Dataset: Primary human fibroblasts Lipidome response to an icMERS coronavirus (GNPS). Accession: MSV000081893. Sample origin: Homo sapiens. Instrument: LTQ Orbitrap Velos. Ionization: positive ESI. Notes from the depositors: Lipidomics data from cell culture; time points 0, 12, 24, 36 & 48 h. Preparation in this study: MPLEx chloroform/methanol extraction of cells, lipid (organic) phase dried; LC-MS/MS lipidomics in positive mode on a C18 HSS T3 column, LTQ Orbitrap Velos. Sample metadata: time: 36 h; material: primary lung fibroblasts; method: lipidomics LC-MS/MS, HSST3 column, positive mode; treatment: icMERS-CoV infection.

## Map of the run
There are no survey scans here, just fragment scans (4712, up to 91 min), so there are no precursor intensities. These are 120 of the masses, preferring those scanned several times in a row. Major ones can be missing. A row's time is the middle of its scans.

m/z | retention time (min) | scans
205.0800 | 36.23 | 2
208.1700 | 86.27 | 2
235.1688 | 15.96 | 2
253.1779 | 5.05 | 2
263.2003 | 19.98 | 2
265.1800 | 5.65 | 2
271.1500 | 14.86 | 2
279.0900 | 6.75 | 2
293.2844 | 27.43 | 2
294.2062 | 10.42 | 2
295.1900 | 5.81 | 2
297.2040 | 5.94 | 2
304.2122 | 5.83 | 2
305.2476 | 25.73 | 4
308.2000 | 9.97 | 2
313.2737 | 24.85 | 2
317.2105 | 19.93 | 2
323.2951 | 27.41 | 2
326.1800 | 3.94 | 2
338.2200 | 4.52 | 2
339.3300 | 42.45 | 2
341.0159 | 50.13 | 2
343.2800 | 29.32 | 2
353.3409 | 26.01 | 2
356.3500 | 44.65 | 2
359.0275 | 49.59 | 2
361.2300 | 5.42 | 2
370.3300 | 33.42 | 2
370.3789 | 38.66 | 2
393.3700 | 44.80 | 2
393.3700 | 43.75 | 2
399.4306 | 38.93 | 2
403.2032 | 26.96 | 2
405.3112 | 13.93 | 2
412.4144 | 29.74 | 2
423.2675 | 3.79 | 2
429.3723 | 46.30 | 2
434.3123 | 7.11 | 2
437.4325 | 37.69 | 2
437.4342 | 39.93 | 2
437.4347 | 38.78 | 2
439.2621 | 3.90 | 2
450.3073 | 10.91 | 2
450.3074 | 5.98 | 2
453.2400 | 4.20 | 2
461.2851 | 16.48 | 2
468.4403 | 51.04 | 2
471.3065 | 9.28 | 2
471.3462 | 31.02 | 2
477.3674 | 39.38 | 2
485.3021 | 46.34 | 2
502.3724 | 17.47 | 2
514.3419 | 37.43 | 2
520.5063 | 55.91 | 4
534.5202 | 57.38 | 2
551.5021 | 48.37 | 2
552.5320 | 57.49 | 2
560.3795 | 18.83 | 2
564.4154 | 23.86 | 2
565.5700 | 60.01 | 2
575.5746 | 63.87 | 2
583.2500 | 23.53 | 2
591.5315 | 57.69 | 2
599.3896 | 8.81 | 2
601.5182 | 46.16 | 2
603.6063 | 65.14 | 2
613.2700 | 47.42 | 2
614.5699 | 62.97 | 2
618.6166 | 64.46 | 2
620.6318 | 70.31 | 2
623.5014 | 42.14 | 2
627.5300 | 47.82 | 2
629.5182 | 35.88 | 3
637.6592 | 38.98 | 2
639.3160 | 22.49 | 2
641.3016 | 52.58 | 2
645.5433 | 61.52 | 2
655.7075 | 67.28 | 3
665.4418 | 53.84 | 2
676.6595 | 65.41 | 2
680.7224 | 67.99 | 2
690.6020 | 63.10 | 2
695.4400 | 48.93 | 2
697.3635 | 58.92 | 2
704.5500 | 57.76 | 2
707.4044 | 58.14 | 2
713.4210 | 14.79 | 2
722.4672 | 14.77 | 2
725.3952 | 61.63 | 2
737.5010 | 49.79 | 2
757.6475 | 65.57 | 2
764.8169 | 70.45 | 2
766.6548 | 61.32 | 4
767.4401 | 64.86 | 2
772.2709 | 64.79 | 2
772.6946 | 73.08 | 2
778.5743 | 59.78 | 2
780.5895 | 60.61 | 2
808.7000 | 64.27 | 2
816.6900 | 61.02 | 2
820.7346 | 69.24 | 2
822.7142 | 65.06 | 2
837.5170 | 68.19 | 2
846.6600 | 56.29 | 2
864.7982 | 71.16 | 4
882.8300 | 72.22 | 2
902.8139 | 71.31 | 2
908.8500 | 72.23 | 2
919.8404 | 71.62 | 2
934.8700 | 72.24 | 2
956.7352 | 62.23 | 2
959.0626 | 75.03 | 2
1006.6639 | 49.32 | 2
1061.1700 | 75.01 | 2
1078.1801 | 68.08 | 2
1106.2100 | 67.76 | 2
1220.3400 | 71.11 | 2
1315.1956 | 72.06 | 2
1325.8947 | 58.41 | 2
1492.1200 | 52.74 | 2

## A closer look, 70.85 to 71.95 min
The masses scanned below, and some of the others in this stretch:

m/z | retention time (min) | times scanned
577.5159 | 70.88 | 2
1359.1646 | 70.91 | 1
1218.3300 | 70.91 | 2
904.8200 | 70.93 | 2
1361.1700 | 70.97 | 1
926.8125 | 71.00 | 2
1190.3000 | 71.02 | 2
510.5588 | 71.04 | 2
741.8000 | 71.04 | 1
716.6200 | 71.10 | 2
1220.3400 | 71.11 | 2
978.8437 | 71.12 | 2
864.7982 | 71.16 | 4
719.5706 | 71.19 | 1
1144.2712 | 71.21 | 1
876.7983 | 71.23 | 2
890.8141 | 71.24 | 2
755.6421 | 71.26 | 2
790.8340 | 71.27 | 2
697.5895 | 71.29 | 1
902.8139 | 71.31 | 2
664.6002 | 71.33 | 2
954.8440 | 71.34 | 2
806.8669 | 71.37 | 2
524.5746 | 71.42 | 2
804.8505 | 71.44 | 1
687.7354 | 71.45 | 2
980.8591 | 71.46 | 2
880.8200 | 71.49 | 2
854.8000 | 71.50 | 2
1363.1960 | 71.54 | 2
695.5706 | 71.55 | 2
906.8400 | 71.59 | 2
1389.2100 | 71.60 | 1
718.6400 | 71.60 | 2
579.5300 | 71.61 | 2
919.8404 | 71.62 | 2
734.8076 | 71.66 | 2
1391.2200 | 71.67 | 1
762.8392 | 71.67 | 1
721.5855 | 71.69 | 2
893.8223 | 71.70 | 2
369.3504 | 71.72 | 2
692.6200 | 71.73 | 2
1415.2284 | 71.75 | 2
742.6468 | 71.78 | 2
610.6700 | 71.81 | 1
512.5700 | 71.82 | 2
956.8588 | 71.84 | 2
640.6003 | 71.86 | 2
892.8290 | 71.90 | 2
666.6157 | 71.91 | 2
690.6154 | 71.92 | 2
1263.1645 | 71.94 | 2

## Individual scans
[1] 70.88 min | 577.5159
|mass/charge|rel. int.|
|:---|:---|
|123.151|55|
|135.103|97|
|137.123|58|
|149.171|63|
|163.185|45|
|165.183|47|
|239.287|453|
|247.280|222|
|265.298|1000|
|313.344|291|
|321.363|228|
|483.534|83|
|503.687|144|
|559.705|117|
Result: Ion formula C37H69O4+; adduct and structure open. A better scan would help confirm this.

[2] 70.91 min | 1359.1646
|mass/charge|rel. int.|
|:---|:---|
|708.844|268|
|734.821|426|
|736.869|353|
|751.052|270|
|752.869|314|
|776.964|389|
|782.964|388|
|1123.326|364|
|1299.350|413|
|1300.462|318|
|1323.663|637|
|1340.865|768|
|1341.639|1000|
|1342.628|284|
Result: Tentative composition C94H152NO4+. Another ion of the same compound would help confirm this.

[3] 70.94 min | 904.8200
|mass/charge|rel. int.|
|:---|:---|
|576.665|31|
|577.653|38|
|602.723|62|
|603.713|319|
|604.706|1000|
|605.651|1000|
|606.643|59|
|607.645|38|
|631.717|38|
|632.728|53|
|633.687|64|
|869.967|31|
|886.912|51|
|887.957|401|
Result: Tentative composition C57H108NO6+. What was isolated is the M+2 isotope of that ion.

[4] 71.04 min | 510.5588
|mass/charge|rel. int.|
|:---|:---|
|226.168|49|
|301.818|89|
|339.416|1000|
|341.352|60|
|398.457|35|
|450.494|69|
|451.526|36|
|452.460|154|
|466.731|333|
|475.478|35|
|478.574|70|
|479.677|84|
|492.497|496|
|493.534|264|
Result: Ion formula C34H72NO+; adduct and structure open. A better scan would help confirm this.

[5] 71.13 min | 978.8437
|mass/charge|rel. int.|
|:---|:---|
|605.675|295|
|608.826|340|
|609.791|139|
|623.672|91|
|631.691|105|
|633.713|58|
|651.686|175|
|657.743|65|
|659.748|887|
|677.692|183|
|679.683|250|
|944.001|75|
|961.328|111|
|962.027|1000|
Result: Tentative composition C63H112NO6+. A better scan would help confirm this.

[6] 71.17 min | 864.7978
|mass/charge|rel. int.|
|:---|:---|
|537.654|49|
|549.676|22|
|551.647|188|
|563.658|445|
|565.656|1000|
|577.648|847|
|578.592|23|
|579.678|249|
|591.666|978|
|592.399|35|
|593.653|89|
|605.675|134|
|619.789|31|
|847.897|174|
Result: Tentative composition C54H106NO6+.

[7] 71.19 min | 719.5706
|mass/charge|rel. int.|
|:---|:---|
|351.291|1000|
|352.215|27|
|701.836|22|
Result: Tentative composition C49H76NaO2+. Another ion of the same compound would help confirm this. Some main peaks are unassigned, so the spectrum may be mixed.

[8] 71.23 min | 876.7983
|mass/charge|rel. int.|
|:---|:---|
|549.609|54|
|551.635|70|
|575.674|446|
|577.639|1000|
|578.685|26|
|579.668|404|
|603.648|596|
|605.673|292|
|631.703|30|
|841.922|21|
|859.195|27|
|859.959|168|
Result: Ion formula C55H106NO6+; adduct and structure open. A better scan would help confirm this.

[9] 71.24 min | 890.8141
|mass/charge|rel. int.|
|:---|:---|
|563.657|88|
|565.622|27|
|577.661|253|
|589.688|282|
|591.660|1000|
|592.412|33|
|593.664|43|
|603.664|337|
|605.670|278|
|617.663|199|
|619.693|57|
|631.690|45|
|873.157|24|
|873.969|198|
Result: Tentative composition C56H108NO6+.

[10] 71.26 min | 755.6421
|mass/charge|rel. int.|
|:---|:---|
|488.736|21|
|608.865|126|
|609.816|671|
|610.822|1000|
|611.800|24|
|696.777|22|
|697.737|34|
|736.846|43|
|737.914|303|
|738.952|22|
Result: Tentative composition C51H83N2O2+. Another ion of the same compound would help confirm this. Some main peaks are unassigned, so the spectrum may be mixed.

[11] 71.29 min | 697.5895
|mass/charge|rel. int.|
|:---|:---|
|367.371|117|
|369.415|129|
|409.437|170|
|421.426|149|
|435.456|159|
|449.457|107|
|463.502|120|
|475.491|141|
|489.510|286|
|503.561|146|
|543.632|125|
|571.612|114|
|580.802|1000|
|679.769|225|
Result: Tentative composition C49H77O2+. Another ion of the same compound would help confirm this. Some main peaks are unassigned, so the spectrum may be mixed.

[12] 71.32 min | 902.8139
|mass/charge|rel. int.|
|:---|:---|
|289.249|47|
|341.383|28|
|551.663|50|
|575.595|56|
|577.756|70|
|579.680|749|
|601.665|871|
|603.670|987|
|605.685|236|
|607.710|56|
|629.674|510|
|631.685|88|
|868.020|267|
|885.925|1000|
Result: Tentative composition C57H108NO6+.

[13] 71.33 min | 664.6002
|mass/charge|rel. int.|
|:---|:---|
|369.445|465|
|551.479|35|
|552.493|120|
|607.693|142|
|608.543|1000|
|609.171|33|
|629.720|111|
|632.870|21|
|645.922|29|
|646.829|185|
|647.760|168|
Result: Tentative composition C45H78NO2+. A better scan would help confirm this.
Peak assignments:
- 608.543: C41H70NO2+ loss of C4H8

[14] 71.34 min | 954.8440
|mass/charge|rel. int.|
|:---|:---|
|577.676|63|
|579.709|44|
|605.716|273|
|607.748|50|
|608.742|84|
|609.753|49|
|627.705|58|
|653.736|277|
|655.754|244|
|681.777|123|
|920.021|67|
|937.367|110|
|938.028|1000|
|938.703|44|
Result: Tentative composition C61H112NO6+. Some main peaks are unassigned, so the spectrum may be mixed.

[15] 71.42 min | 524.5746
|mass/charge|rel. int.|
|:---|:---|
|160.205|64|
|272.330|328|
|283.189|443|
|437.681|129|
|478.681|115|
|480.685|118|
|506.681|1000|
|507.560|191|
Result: Tentative composition C35H74NO+. A better scan would help confirm this.

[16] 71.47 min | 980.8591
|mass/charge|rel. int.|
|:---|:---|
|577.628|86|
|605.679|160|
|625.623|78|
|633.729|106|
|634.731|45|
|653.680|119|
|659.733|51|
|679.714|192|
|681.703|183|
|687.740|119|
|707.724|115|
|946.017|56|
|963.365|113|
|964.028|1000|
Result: Tentative composition C63H114NO6+. Some main peaks are unassigned, so the spectrum may be mixed.

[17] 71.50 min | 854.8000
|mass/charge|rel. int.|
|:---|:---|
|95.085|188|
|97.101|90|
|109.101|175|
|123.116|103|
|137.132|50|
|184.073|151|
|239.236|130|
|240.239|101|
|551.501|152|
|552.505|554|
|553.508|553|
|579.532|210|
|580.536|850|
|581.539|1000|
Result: Small ions: 123.116 C9H15+, 109.101 C8H13+, 97.101 C7H13+, 95.085 C7H11+.

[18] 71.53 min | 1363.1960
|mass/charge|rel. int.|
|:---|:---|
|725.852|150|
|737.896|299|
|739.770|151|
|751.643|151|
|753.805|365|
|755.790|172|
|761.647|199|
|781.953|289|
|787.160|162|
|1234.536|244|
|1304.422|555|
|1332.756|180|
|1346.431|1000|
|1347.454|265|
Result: Ion formula C94H156NO4+; adduct and structure open. Another ion of the same compound would help confirm this. Some main peaks are unassigned, so the spectrum may be mixed.

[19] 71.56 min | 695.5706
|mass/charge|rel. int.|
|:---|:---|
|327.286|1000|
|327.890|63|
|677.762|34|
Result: Ion formula C47H76NaO2+; adduct and structure open. A better scan would help confirm this. Some main peaks are unassigned, so the spectrum may be mixed.

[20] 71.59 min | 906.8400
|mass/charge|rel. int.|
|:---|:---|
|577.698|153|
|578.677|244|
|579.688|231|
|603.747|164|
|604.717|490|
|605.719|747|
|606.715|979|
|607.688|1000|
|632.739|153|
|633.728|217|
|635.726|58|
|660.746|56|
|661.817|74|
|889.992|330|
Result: Tentative composition C57H112NO6+. A better scan would help confirm this.

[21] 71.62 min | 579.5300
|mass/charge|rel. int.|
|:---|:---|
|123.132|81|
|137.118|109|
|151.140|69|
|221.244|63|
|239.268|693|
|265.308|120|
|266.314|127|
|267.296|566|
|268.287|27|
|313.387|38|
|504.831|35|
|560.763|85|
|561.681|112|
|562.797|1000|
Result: Tentative composition C37H71O4+. A better scan would help confirm this.

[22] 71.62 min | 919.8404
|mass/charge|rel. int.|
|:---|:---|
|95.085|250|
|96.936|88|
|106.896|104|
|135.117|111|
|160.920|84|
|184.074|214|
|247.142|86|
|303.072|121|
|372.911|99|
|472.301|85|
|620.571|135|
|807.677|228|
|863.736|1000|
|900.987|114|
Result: Tentative composition C57H111N2O6+. Another ion of the same compound would help confirm this.

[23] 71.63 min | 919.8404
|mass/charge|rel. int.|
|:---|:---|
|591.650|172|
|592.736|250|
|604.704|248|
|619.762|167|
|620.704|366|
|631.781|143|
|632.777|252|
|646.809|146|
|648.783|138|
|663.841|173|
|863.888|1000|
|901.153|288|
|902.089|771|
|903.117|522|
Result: Tentative composition C57H111N2O6+. Another ion of the same compound would help confirm this.

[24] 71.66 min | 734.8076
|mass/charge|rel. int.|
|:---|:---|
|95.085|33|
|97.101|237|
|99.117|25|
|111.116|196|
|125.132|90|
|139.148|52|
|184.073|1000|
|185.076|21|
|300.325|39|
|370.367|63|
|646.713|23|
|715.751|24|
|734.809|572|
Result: Small ions: 139.148 C10H19+, 125.132 C9H17+, 111.116 C8H15+, 97.101 C7H13+.

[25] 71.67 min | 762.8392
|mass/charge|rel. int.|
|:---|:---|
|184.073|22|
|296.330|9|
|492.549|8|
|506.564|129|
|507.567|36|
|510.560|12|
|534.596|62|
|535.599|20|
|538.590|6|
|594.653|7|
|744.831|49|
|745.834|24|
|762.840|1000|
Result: [M]+ of C52H108NO; a weak lead is hexadecyl-hydroxy-dioctadecylazanium, CCCCCCCCCCCCCCCCCC[N+](O)(CCCCCCCCCCCCCCCC)CCCCCCCCCCCCCCCCCC or something close to it.
Peak assignments:
- 296.330: C20H42N+
- 492.549: C34H70N+
- 506.564: C35H72N+
- 510.560: C34H72NO+
- 534.596: C37H76N+
- 538.590: C36H76NO+
- 594.653: C40H84NO+
- 744.831: C52H106N+ loss of H2O
- 762.840: C52H108NO+ (precursor)

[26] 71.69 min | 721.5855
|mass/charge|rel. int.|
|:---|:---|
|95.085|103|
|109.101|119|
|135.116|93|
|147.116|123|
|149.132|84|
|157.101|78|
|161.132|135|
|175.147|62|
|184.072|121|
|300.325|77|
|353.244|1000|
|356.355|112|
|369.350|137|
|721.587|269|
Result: A weak lead: CE 22:5, C49H78O2, [M+Na]+.
Peak assignments:
- 95.085: C7H11+
- 109.101: C8H13+
- 135.116: C10H15+
- 147.116: C11H15+
- 149.132: C11H17+
- 157.101: C12H13+
- 161.132: C12H17+
- 175.147: C13H19+
- 721.587: C49H78NaO2+ (precursor)

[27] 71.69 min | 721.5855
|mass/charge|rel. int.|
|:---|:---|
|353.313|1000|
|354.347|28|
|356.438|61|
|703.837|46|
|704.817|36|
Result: Tentative composition C49H78NaO2+. A better scan would help confirm this. Some main peaks are unassigned, so the spectrum may be mixed.

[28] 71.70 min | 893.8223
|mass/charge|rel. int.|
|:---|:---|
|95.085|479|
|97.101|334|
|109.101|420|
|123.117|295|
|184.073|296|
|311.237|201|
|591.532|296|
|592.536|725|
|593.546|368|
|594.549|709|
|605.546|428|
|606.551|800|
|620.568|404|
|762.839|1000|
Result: Tentative composition C55H109N2O6+. Another ion of the same compound would help confirm this.
Peak assignments:
- 95.085: C7H11+
- 97.101: C7H13+
- 109.101: C8H13+
- 123.117: C9H15+
- 311.237: C22H31O+
- 593.546: C38H73O4+
- 762.839: C52H108NO+

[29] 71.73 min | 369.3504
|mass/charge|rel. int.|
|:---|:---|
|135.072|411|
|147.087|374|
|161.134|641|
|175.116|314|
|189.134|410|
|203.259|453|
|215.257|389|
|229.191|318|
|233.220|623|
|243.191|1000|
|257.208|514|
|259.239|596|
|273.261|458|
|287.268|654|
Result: Ion formula C27H45+; adduct and structure open. A better scan would help confirm this. Some main peaks are unassigned, so the spectrum may be mixed.

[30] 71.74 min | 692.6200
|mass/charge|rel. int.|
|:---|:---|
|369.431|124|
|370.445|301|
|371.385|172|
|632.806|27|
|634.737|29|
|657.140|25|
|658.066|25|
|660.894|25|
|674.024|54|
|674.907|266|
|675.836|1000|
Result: Tentative composition C43H82NO5+. A better scan would help confirm this.

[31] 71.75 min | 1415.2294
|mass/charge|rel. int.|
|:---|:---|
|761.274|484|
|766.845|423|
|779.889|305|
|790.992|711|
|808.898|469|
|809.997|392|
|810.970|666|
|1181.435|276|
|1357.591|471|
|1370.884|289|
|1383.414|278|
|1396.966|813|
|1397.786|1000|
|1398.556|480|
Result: Tentative composition C98H160NO4+. Another ion of the same compound would help confirm this. Some main peaks are unassigned, so the spectrum may be mixed.

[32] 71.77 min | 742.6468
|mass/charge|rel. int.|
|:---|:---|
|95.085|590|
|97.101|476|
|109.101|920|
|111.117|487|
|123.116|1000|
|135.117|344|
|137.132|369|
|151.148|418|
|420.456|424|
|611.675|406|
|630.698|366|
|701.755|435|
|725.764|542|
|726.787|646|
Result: Tentative composition C51H84NO2+.
Peak assignments:
- 95.085: C7H11+
- 97.101: C7H13+
- 109.101: C8H13+
- 111.117: C8H15+
- 123.116: C9H15+
- 135.117: C10H15+
- 137.132: C10H17+
- 151.148: C11H19+
- 420.456: C29H58N+

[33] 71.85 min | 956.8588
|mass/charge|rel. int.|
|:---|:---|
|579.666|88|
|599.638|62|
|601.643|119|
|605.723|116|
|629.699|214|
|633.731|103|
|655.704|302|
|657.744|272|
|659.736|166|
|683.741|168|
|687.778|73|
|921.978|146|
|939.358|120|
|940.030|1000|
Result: Tentative composition C61H114NO6+.

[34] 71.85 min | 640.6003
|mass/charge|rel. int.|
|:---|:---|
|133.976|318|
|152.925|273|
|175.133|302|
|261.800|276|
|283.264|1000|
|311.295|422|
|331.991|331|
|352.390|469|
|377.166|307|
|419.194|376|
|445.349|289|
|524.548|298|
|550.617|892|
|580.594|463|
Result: Tentative composition C43H78NO2+. A better scan would help confirm this.

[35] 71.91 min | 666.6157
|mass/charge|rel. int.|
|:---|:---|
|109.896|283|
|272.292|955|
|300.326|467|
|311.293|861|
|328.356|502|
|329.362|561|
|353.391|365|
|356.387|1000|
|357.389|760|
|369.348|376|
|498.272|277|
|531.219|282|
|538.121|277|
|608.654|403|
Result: Tentative composition C45H80NO2+.

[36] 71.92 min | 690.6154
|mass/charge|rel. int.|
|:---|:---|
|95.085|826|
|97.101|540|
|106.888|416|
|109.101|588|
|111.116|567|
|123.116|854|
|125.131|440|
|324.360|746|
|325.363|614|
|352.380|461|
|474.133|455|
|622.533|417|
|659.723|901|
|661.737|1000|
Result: Tentative composition C47H80NO2+. A better scan would help confirm this.

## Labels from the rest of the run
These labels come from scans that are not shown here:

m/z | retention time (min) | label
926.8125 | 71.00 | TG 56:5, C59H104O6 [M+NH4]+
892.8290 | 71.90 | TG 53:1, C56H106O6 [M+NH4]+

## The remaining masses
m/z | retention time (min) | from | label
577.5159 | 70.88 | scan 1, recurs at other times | probably C37H69O4+ (perhaps background, or a peak's tail)
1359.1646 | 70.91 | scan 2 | tentatively C94H152NO4+
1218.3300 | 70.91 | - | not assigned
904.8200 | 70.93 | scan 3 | perhaps an isotope peak of C57H108NO6+
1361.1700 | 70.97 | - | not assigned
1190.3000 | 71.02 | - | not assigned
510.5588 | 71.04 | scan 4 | probably C34H72NO+
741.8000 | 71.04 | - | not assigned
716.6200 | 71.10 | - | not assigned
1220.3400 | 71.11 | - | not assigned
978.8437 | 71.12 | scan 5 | tentatively C63H112NO6+
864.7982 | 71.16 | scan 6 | tentatively C54H106NO6+
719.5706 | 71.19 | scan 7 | tentatively C49H76NaO2+ (the spectrum may be mixed)
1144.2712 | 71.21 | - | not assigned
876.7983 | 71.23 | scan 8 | probably C55H106NO6+
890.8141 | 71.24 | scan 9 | tentatively C56H108NO6+
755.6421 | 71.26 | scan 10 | tentatively C51H83N2O2+ (the spectrum may be mixed)
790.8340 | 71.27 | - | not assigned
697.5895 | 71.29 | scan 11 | tentatively C49H77O2+ (the spectrum may be mixed)
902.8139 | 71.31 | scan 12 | tentatively C57H108NO6+
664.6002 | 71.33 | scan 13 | tentatively C45H78NO2+
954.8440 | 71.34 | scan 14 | tentatively C61H112NO6+ (the spectrum may be mixed)
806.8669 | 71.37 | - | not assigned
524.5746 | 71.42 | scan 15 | tentatively C35H74NO+
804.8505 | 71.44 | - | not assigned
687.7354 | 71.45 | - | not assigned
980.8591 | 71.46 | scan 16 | tentatively C63H114NO6+ (the spectrum may be mixed)
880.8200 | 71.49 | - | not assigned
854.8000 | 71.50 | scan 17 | not assigned
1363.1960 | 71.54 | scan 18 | probably C94H156NO4+ (the spectrum may be mixed)
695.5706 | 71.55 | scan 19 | probably C47H76NaO2+ (the spectrum may be mixed)
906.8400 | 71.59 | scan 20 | tentatively C57H112NO6+
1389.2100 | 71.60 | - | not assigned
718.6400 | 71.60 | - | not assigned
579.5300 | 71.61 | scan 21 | tentatively C37H71O4+
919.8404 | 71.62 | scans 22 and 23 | tentatively C57H111N2O6+
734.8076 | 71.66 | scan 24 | not assigned
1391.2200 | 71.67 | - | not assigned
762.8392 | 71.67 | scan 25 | tentatively hexadecyl-hydroxy-dioctadecylazanium or an isomer, C52H108NO [M]+, usually a lab contaminant
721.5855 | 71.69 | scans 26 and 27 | tentatively CE 22:5, C49H78O2 [M+Na]+
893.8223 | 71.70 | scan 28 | tentatively C55H109N2O6+
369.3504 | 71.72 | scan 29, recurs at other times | probably C27H45+ (the spectrum may be mixed) (perhaps background, or a peak's tail)
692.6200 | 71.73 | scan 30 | tentatively C43H82NO5+
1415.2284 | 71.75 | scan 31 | tentatively C98H160NO4+ (the spectrum may be mixed)
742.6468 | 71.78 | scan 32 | tentatively C51H84NO2+
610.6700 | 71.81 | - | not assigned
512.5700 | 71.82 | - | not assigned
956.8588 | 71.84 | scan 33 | tentatively C61H114NO6+
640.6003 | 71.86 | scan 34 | tentatively C43H78NO2+
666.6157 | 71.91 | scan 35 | tentatively C45H80NO2+
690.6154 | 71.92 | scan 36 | tentatively C47H80NO2+
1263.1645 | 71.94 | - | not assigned